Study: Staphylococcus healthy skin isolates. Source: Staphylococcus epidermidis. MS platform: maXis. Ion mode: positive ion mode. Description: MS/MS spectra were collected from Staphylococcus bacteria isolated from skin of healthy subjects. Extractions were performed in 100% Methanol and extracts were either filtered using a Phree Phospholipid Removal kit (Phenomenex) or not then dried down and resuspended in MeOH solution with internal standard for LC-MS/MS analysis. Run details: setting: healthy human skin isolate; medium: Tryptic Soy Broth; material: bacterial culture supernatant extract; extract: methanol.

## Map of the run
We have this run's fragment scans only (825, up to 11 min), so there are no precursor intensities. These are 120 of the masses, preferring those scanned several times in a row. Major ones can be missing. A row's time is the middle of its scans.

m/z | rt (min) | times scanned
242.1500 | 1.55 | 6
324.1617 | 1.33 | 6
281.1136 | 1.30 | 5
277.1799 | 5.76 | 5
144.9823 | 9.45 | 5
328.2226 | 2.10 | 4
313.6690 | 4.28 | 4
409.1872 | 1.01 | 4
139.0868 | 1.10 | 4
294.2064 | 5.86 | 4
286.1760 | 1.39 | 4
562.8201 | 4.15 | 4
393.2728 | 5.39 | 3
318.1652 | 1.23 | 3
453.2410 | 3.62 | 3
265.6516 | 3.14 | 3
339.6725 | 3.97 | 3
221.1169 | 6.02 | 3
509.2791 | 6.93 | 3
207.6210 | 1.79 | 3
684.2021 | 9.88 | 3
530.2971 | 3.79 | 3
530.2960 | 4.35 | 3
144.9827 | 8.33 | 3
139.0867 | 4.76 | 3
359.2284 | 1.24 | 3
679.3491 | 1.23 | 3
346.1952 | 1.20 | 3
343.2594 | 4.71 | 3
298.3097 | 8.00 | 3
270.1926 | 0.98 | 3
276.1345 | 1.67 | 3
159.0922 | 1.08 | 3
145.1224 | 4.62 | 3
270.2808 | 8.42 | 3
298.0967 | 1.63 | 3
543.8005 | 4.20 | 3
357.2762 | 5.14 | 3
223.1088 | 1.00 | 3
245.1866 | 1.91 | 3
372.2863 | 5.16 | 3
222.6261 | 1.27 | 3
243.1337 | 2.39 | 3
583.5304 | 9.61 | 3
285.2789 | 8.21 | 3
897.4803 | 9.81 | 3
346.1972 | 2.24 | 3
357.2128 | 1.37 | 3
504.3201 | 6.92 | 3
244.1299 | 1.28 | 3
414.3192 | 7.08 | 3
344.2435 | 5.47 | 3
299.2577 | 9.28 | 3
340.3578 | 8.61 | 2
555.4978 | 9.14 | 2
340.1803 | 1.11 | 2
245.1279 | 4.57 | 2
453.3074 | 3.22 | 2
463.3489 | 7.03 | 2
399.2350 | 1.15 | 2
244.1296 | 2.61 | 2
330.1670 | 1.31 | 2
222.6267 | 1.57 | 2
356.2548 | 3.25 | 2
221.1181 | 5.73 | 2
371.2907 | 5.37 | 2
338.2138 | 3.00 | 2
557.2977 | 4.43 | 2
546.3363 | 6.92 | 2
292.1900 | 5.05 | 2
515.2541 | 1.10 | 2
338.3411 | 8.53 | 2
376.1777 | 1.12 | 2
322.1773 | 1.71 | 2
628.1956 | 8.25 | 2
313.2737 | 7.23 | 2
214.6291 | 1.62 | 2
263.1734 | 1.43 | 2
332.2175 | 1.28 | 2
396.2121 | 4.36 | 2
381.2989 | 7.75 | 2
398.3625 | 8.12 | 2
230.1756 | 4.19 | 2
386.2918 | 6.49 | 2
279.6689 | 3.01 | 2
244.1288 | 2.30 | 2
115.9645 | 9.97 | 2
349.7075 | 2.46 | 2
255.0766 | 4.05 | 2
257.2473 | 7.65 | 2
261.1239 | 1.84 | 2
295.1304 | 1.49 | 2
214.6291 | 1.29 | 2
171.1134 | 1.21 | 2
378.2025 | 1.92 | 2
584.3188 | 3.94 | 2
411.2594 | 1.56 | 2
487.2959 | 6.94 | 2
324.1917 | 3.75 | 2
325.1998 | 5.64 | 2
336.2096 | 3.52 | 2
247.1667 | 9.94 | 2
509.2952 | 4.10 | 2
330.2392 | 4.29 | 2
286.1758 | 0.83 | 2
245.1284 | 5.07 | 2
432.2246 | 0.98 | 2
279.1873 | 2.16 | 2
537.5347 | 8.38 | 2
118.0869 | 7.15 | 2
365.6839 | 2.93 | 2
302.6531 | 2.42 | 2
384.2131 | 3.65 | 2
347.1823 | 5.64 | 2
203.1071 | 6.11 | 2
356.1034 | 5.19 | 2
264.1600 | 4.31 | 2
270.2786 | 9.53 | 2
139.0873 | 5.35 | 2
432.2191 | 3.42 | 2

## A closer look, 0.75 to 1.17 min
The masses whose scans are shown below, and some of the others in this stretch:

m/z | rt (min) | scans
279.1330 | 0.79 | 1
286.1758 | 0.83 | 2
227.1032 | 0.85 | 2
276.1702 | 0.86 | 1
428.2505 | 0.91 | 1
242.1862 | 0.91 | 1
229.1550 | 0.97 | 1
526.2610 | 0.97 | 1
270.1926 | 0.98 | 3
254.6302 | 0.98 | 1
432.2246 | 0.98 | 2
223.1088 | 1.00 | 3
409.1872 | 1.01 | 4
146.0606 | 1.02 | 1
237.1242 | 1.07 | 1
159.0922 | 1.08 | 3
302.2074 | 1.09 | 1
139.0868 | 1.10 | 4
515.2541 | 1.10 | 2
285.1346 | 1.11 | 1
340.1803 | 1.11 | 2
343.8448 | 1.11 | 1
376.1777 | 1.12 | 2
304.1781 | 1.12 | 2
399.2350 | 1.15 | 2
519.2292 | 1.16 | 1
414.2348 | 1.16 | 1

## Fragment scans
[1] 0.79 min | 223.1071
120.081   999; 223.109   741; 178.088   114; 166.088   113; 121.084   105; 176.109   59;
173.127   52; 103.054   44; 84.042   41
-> C11H15N2O3+; most likely C11H14N2O3 as [M+H]+. No structure assigned. Estimated probability 0.86.
Assigned peaks: 103.054 C8H7+; 120.081 C8H10N+; 166.088 C9H12NO2+ loss of C2H3NO; 178.088 C10H12NO2+ loss of CH3NO; 223.109 precursor
Ranked candidates for C11H14N2O3 [M+H]+: Glycyl-phenylalanine, NCC(=O)NC(Cc1ccccc1)C(=O)O (0.25); 2-(methylcarbamoylamino)-3-phenylpropanoic acid, CNC(=O)NC(Cc1ccccc1)C(=O)O (0.06); other (0.69)

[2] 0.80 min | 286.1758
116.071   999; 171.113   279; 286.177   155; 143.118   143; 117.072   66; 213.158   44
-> C13H24N3O4+; most likely C13H23N3O4 as [M+H]+. No structure assigned. A better scan would help confirm this. Estimated probability 0.75.
Assigned peaks: 116.071 C5H10NO2+; 143.118 C7H15N2O+; 171.113 C8H15N2O2+; 213.158 C11H21N2O2+ loss of C2H3NO2; 286.177 precursor
Ranked candidates for C13H23N3O4 [M+H]+: Gly-Ile-Pro, CCC(C)C(NC(=O)CN)C(=O)N1CCCC1C(=O)O (0.10); Ala-Val-Pro, CC(N)C(=O)NC(C(=O)N1CCCC1C(=O)O)C(C)C (0.09); Val-Ala-Pro, CC(NC(=O)C(N)C(C)C)C(=O)N1CCCC1C(=O)O (0.08); Gly-Leu-Pro, CC(C)CC(NC(=O)CN)C(=O)N1CCCC1C(=O)O (0.07); other (0.66)

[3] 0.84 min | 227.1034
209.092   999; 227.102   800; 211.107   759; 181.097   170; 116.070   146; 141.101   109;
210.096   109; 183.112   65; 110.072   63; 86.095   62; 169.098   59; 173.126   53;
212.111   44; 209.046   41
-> Ion formula probably C10H15N2O4+. Estimated probability 0.66.
Assigned peaks: 86.095 C5H12N+; 116.070 C5H10NO2+; 141.101 C7H13N2O+ loss of C3H2O3; 169.098 C8H13N2O2+ loss of C2H2O2; 181.097 C9H13N2O2+ loss of CH2O2; 183.112 C9H15N2O2+ loss of CO2; 209.092 C10H13N2O3+ loss of H2O; 227.102 precursor
Ranked candidates for C10H14N2O4 [M+H]+: Cyclo(Pro-Glu), O=C(O)CCC1NC(=O)C2CCCN2C1=O (0.35); other (0.65)

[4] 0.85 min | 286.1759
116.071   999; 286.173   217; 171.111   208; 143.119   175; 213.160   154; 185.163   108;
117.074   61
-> C13H24N3O4+; most likely C13H23N3O4 as [M+H]+. No structure assigned. Estimated probability 0.98.
Assigned peaks: 116.071 C5H10NO2+; 143.119 C7H15N2O+; 171.111 C8H15N2O2+; 185.163 C10H21N2O+; 213.160 C11H21N2O2+ loss of C2H3NO2; 286.173 precursor
Ranked candidates for C13H23N3O4 [M+H]+: Ala-Val-Pro, CC(N)C(=O)NC(C(=O)N1CCCC1C(=O)O)C(C)C (0.05); CC(C)CC(N)C(=O)NCC(=O)N1CCCC1C(=O)O (0.05); Gly-Leu-Pro, CC(C)CC(NC(=O)CN)C(=O)N1CCCC1C(=O)O (0.04); other (0.86)

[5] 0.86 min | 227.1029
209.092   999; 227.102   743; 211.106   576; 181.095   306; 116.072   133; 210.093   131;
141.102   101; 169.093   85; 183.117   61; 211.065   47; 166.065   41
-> Ion formula probably C10H15N2O4+. Estimated probability 0.66.
Assigned peaks: 116.072 C5H10NO2+; 141.102 C7H13N2O+ loss of C3H2O3; 209.092 C10H13N2O3+ loss of H2O; 227.102 precursor
Ranked candidates for C10H14N2O4 [M+H]+: Cyclo(Pro-Glu), O=C(O)CCC1NC(=O)C2CCCN2C1=O (0.35); other (0.65)

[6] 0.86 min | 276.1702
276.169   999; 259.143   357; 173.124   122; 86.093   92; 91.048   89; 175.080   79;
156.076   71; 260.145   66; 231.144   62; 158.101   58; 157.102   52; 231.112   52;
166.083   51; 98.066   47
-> Ion formula probably C15H22N3O2+.

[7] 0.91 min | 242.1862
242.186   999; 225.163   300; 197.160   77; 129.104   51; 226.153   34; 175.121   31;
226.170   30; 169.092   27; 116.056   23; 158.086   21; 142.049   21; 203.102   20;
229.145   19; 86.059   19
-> Ion formula probably C12H24N3O2+. A better scan would help confirm this.

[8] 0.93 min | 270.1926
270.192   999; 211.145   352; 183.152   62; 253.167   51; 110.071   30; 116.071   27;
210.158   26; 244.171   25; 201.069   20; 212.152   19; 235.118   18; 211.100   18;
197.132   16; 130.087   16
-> Ion formula probably C12H24N5O2+. Estimated probability 0.58.
Assigned peaks: 110.071 C5H8N3+; 116.071 C5H10NO2+; 130.087 C6H12NO2+; 210.158 C11H20N3O+ loss of CH4N2O; 211.145 C11H19N2O2+ loss of CH5N3; 253.167 C12H21N4O2+ loss of NH3; 270.192 precursor
Ranked candidates for C12H23N5O2 [M+H]+: cyclo(L-Leu-Arg), CC(C)CC1NC(=O)C(CCCNC(=N)N)NC1=O (0.31); other (0.69)

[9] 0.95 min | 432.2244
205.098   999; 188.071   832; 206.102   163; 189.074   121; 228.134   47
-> [M+H]+ of C21H29N5O5; a weak lead is CC(C)CC(NC(=O)C(N)CC(N)=O)C(=O)NC(Cc1c[nH]c2ccccc12)C(=O)O or something close to it. Estimated probability 0.52.
Assigned peaks: 188.071 C11H10NO2+; 205.098 C11H13N2O2+; 228.134 C10H18N3O3+
Ranked candidates for C21H29N5O5 [M+H]+: CC(C)CC(NC(=O)C(N)CC(N)=O)C(=O)NC(Cc1c[nH]c2ccccc12)C(=O)O (0.23); CCC(C)C(NC(=O)C(N)CC(N)=O)C(=O)NC(Cc1c[nH]c2ccccc12)C(=O)O (0.07); other (0.70)

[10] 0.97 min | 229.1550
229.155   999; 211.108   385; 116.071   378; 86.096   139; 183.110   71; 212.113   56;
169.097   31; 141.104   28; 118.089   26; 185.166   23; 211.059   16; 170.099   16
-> Ion formula probably C11H21N2O3+. Estimated probability 0.69. Likely class: Carboxylic acids and derivatives.
Assigned peaks: 86.096 C5H12N+; 116.071 C5H10NO2+; 169.097 C8H13N2O2+ loss of C3H8O; 183.110 C9H15N2O2+ loss of C2H6O; 185.166 C10H21N2O+ loss of CO2; 229.155 precursor
Ranked candidates for C11H20N2O3 [M+H]+: H-Ile-Pro-OH, CCC(C)C(N)C(=O)N1CCCC1C(=O)O (0.13); Leucylproline, CC(C)CC(N)C(=O)N1CCCC1C(=O)O (0.11); other (0.76)

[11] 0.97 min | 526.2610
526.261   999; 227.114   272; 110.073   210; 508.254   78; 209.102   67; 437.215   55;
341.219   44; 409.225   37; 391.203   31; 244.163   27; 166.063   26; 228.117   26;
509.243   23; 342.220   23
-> [M+H]+ of C22H35N7O8; a weak lead is CC(C)CC(NC(=O)CNC(=O)C(N)CCC(=O)O)C(=O)NC(Cc1cnc[nH]1)C(=O)NC(C)C(=O)O or something close to it. Estimated probability 0.51. Likely class: Polypeptides. A better scan would help confirm this.
Assigned peaks: 244.163 C11H22N3O3+; 391.203 C17H31N2O8+; 409.225 C16H33N4O8+; 437.215 C19H29N6O6+ loss of C3H7NO2; 508.254 C22H34N7O7+ loss of H2O; 526.261 precursor
Ranked candidates for C22H35N7O8 [M+H]+: CC(C)CC(NC(=O)CNC(=O)C(N)CCC(=O)O)C(=O)NC(Cc1cnc[nH]1)C(=O)NC(C)C(=O)O (0.22); CCC(C)C(NC(=O)CNC(=O)C(N)CCC(=O)O)C(=O)NC(Cc1cnc[nH]1)C(=O)NC(C)C(=O)O (in silico) (0.03); other (0.75)

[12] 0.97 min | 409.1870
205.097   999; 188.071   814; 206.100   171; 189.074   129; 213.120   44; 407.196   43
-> Ion formula C22H25N4O4+; adduct and structure open. Estimated probability 0.99.
Assigned peaks: 188.071 C11H10NO2+; 205.097 C11H13N2O2+

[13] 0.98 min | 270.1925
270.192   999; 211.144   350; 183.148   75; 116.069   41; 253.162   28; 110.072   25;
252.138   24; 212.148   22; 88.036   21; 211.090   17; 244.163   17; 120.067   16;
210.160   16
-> Ion formula probably C12H24N5O2+. A better scan would help confirm this. Estimated probability 0.72.
Assigned peaks: 110.072 C5H8N3+; 183.148 C10H19N2O+ loss of C2H5N3O; 210.160 C11H20N3O+ loss of CH4N2O; 211.144 C11H19N2O2+ loss of CH5N3; 270.192 precursor
Ranked candidates for C12H23N5O2 [M+H]+: cyclo(L-Leu-Arg), CC(C)CC1NC(=O)C(CCCNC(=N)N)NC1=O (0.24); CCC(C)C1NC(=O)C(CCCNC(=N)N)NC1=O (in silico) (0.03); other (0.73)

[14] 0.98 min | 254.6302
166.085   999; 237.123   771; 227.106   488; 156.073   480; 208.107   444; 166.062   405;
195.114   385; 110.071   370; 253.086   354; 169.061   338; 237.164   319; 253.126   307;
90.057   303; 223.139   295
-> Unknown.

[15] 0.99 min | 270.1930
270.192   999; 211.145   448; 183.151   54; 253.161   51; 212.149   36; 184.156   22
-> Ion formula probably C12H24N5O2+. A better scan would help confirm this. Estimated probability 0.72.
Assigned peaks: 211.145 C11H19N2O2+ loss of CH5N3; 270.192 precursor
Ranked candidates for C12H23N5O2 [M+H]+: cyclo(L-Leu-Arg), CC(C)CC1NC(=O)C(CCCNC(=N)N)NC1=O (0.24); CCC(C)C1NC(=O)C(CCCNC(=N)N)NC1=O (in silico) (0.03); other (0.73)

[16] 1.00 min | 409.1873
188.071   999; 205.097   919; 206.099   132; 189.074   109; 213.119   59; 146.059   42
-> Ion formula C22H25N4O4+; adduct and structure open. Estimated probability 0.99.
Assigned peaks: 188.071 C11H10NO2+; 205.097 C11H13N2O2+

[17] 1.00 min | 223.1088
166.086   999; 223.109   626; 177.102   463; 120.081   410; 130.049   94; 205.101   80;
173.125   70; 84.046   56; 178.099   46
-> [M+H]+ of C11H14N2O3; probably Glycyl-phenylalanine, NCC(=O)NC(Cc1ccccc1)C(=O)O or a near isomer. Estimated probability 0.88.
Assigned peaks: 84.046 C4H6NO+; 120.081 C8H10N+; 130.049 C5H8NO3+ loss of C6H7N; 166.086 C9H12NO2+ loss of C2H3NO; 177.102 C10H13N2O+ loss of CH2O2; 223.109 precursor

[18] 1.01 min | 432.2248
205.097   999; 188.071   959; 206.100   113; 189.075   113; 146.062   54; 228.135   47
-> [M+H]+ of C21H29N5O5; a weak lead is CC(C)CC(NC(=O)C(N)CC(N)=O)C(=O)NC(Cc1c[nH]c2ccccc12)C(=O)O or something close to it. Estimated probability 0.52.
Assigned peaks: 188.071 C11H10NO2+; 205.097 C11H13N2O2+; 228.135 C10H18N3O3+
Ranked candidates for C21H29N5O5 [M+H]+: CC(C)CC(NC(=O)C(N)CC(N)=O)C(=O)NC(Cc1c[nH]c2ccccc12)C(=O)O (0.23); CCC(C)C(NC(=O)C(N)CC(N)=O)C(=O)NC(Cc1c[nH]c2ccccc12)C(=O)O (0.07); other (0.70)

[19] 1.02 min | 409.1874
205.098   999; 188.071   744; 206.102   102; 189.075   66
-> Ion formula C22H25N4O4+; adduct and structure open. Estimated probability 0.99.
Assigned peaks: 188.071 C11H10NO2+; 205.098 C11H13N2O2+

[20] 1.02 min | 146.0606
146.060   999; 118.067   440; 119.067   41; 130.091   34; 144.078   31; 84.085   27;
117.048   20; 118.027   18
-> Ion formula probably C9H8NO+. A better scan would help confirm this.

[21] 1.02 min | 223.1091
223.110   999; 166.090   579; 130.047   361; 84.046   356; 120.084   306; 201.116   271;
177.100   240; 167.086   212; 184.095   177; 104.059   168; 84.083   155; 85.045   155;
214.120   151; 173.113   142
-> Ion formula C11H15N2O3+; adduct and structure open. A better scan would help confirm this. Much of the strong signal is not assigned to this ion.

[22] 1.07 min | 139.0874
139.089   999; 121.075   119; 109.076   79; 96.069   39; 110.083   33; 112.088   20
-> Neutral losses: CH2O to 109.076. Candidate ion formulas, none certain: C7H11N2O+ 0.74. If right, neutral C7H10N2O, [M+H]+. Under C7H11N2O+: assigned ions: 121.075 C7H9N2+, 109.076 C6H9N2+.

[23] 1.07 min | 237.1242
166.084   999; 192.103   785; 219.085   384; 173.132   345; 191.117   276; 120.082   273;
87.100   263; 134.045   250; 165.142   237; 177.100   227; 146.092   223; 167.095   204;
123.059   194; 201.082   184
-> Neutral losses: CH3NO to 192.103.

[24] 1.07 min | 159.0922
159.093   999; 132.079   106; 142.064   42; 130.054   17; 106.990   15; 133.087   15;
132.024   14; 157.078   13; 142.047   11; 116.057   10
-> [M+H]+ of C10H10N2; best candidate, uncertain: 1,5-Naphthalenediamine, Nc1cccc2c(N)cccc12. Estimated probability 0.53.
Assigned peaks: 132.079 C9H10N+ loss of HCN; 142.064 C10H8N+ loss of NH3; 159.093 precursor
Ranked candidates for C10H10N2 [M+H]+: 1,5-Naphthalenediamine, Nc1cccc2c(N)cccc12 (0.53); 9H-3-benzazepin-8-amine, NC1=CC=C2C=CN=CC=C2C1 (0.07); 2-(3,3a-dihydrocyclopenta[b]pyrrol-4-yl)propanenitrile, CC(C#N)C1=CC=C2N=CCC21 (0.03); other (0.37)

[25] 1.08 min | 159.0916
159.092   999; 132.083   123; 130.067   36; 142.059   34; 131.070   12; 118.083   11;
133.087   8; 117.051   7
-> Ion formula C10H11N2+; adduct and structure open. A better scan would help confirm this.

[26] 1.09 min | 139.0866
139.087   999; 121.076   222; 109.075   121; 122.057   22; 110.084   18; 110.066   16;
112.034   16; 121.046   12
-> C7H11N2O+; most likely C7H10N2O as [M+H]+. No structure assigned. Estimated probability 0.90.
Assigned peaks: 109.075 C6H9N2+ loss of CH2O; 121.076 C7H9N2+ loss of H2O; 139.087 precursor
Ranked candidates for C7H10N2O [M+H]+: 2-(3-methylpyrazin-2-yl)ethanol, Cc1nccnc1CCO (0.26); 2-(6-methylpyrazin-2-yl)ethanol, Cc1cncc(CCO)n1 (0.21); 2-(5-methylpyrazin-2-yl)ethanol, Cc1cnc(CCO)cn1 (0.05); 3-(2-methyl-1H-imidazol-5-yl)prop-2-en-1-ol, Cc1ncc(C=CCO)[nH]1 (0.03); other (0.45)

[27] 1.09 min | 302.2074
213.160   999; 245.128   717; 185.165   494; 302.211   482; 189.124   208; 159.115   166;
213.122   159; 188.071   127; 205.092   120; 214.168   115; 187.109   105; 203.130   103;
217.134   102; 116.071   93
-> Ion formula probably C14H28N3O4+. Estimated probability 0.68.
Assigned peaks: 116.071 C5H10NO2+; 159.115 C12H15+; 185.165 C10H21N2O+; 187.109 C8H15N2O3+; 189.124 C8H17N2O3+; 213.122 C10H17N2O3+ loss of C4H11NO; 213.160 C11H21N2O2+ loss of C3H7NO2; 217.134 C13H17N2O+; 302.211 precursor

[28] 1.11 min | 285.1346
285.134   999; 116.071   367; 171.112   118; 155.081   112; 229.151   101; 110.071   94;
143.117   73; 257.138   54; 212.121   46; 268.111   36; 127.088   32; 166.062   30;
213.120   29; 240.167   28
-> [M+H]+ of C15H16N4O2; a weak lead is CYCLO(-HIS-PHE), O=C1NC(Cc2cnc[nH]2)C(=O)NC1Cc1ccccc1 or something close to it. Estimated probability 0.59.
Assigned peaks: 110.071 C5H8N3+; 116.071 C5H10NO2+; 127.088 C6H11N2O+; 155.081 C7H11N2O2+; 166.062 C7H8N3O2+; 257.138 C14H17N4O+ loss of CO; 285.134 precursor

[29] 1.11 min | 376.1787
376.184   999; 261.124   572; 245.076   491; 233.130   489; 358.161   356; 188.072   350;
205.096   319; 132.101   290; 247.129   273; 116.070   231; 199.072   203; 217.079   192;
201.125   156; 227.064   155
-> Fragments with one fitting formula: 116.070 C5H10NO2+.

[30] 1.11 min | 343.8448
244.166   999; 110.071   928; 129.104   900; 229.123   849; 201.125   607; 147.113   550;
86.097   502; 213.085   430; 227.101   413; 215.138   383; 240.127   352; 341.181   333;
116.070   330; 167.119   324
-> Fragments with one fitting formula: 129.104 C6H13N2O+, 116.070 C5H10NO2+, 86.097 C5H12N+. Commonly read as 86.097 (leucine or isoleucine immonium), though other structures fit.

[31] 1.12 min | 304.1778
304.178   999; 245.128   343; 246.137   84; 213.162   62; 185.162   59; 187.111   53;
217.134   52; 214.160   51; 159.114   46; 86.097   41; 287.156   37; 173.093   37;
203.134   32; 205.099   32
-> C15H22N5O2+; most likely C15H21N5O2 as [M+H]+. No structure assigned. Estimated probability 0.75.
Assigned peaks: 86.097 C5H12N+; 159.114 C7H15N2O2+; 205.099 C11H13N2O2+ loss of C4H9N3; 217.134 C13H17N2O+ loss of C2H5N3O; 245.128 C14H17N2O2+ loss of CH5N3; 246.137 C12H16N5O+ loss of C3H6O; 304.178 precursor
Ranked candidates for C15H21N5O2 [M+H]+: N=C(N)NCCCC1NC(=O)C(Cc2ccccc2)NC1=O (0.43); other (0.57)

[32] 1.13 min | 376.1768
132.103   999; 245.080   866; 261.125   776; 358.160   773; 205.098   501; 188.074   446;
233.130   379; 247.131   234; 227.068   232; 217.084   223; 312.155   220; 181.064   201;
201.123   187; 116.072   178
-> Fragments with one fitting formula: 116.072 C5H10NO2+.

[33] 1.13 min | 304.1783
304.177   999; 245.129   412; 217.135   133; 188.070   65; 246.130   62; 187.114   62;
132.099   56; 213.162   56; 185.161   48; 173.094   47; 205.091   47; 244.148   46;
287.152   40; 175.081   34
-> Ion formula probably C15H22N5O2+. A better scan would help confirm this. Estimated probability 0.55.
Assigned peaks: 188.070 C11H10NO2+; 217.135 C13H17N2O+ loss of C2H5N3O; 245.129 C14H17N2O2+ loss of CH5N3; 287.152 C15H19N4O2+ loss of NH3
Ranked candidates for C15H21N5O2 [M+H]+: N=C(N)NCCCC1NC(=O)C(Cc2ccccc2)NC1=O (0.33); other (0.67)

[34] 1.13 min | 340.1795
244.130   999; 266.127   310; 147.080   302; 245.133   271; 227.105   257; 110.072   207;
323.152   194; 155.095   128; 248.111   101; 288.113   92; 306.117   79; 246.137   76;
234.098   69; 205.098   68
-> [M+H]+ of C18H21N5O2; a weak lead is Alogliptin, Cn1c(=O)cc(N2CCCC(N)C2)n(Cc2ccccc2C#N)c1=O or something close to it. A better scan would help confirm this. Estimated probability 0.56.
Assigned peaks: 110.072 C5H8N3+; 147.080 C10H11O+; 205.098 C11H13N2O2+; 227.105 C15H15O2+; 234.098 C10H12N5O2+; 248.111 C11H14N5O2+ loss of C7H8; 266.127 C16H16N3O+ loss of C2H6N2O; 323.152 C18H19N4O2+ loss of NH3
Ranked candidates for C18H21N5O2 [M+H]+: Alogliptin, Cn1c(=O)cc(N2CCCC(N)C2)n(Cc2ccccc2C#N)c1=O (0.31); other (0.69)

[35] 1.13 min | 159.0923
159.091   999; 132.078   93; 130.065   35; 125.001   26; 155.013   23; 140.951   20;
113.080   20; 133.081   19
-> Ion formula probably C10H11N2+. A better scan would help confirm this.

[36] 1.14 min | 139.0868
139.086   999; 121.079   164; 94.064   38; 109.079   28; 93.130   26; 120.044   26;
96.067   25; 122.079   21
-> Ion formula C7H11N2O+; adduct and structure open. A better scan would help confirm this.

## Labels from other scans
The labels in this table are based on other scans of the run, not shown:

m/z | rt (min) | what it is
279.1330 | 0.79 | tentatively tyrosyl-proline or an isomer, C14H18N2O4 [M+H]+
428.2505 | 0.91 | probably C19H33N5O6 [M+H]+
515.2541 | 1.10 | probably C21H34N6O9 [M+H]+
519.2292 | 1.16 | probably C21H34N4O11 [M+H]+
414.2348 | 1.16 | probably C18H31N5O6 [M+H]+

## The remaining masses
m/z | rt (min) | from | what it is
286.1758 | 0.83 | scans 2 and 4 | probably C13H23N3O4 [M+H]+
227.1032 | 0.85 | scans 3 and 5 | tentatively C10H15N2O4+
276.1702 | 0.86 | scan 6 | tentatively C15H22N3O2+
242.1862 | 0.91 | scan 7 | tentatively C12H24N3O2+
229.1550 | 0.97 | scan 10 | tentatively C11H21N2O3+
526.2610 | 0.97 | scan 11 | tentatively CC(C)CC(NC(=O)CNC(=O)C(N)CCC(=O)O)C(=O)NC(Cc1cnc[nH]1)C(=O)NC(C)C(=O)O or an isomer, C22H35N7O8 [M+H]+
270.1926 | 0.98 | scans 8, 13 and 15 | tentatively C12H24N5O2+
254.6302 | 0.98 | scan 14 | unassigned
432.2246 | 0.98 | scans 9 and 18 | tentatively CC(C)CC(NC(=O)C(N)CC(N)=O)C(=O)NC(Cc1c[nH]c2ccccc12)C(=O)O or an isomer, C21H29N5O5 [M+H]+
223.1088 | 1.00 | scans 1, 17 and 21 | likely Glycyl-phenylalanine or an isomer, C11H14N2O3 [M+H]+
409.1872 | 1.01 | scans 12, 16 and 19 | C22H25N4O4+
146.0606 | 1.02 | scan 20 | tentatively C9H8NO+
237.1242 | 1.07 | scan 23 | unassigned
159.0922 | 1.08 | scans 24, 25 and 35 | tentatively 1,5-Naphthalenediamine, C10H10N2 [M+H]+, usually a lab contaminant
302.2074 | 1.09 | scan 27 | tentatively C14H28N3O4+
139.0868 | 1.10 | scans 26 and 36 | probably C7H10N2O [M+H]+
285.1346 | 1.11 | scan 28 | tentatively CYCLO(-HIS-PHE) or an isomer, C15H16N4O2 [M+H]+
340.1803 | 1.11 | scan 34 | tentatively Alogliptin or an isomer, C18H21N5O2 [M+H]+
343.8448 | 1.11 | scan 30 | unassigned
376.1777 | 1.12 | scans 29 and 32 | unassigned
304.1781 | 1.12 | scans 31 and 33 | probably C15H21N5O2 [M+H]+
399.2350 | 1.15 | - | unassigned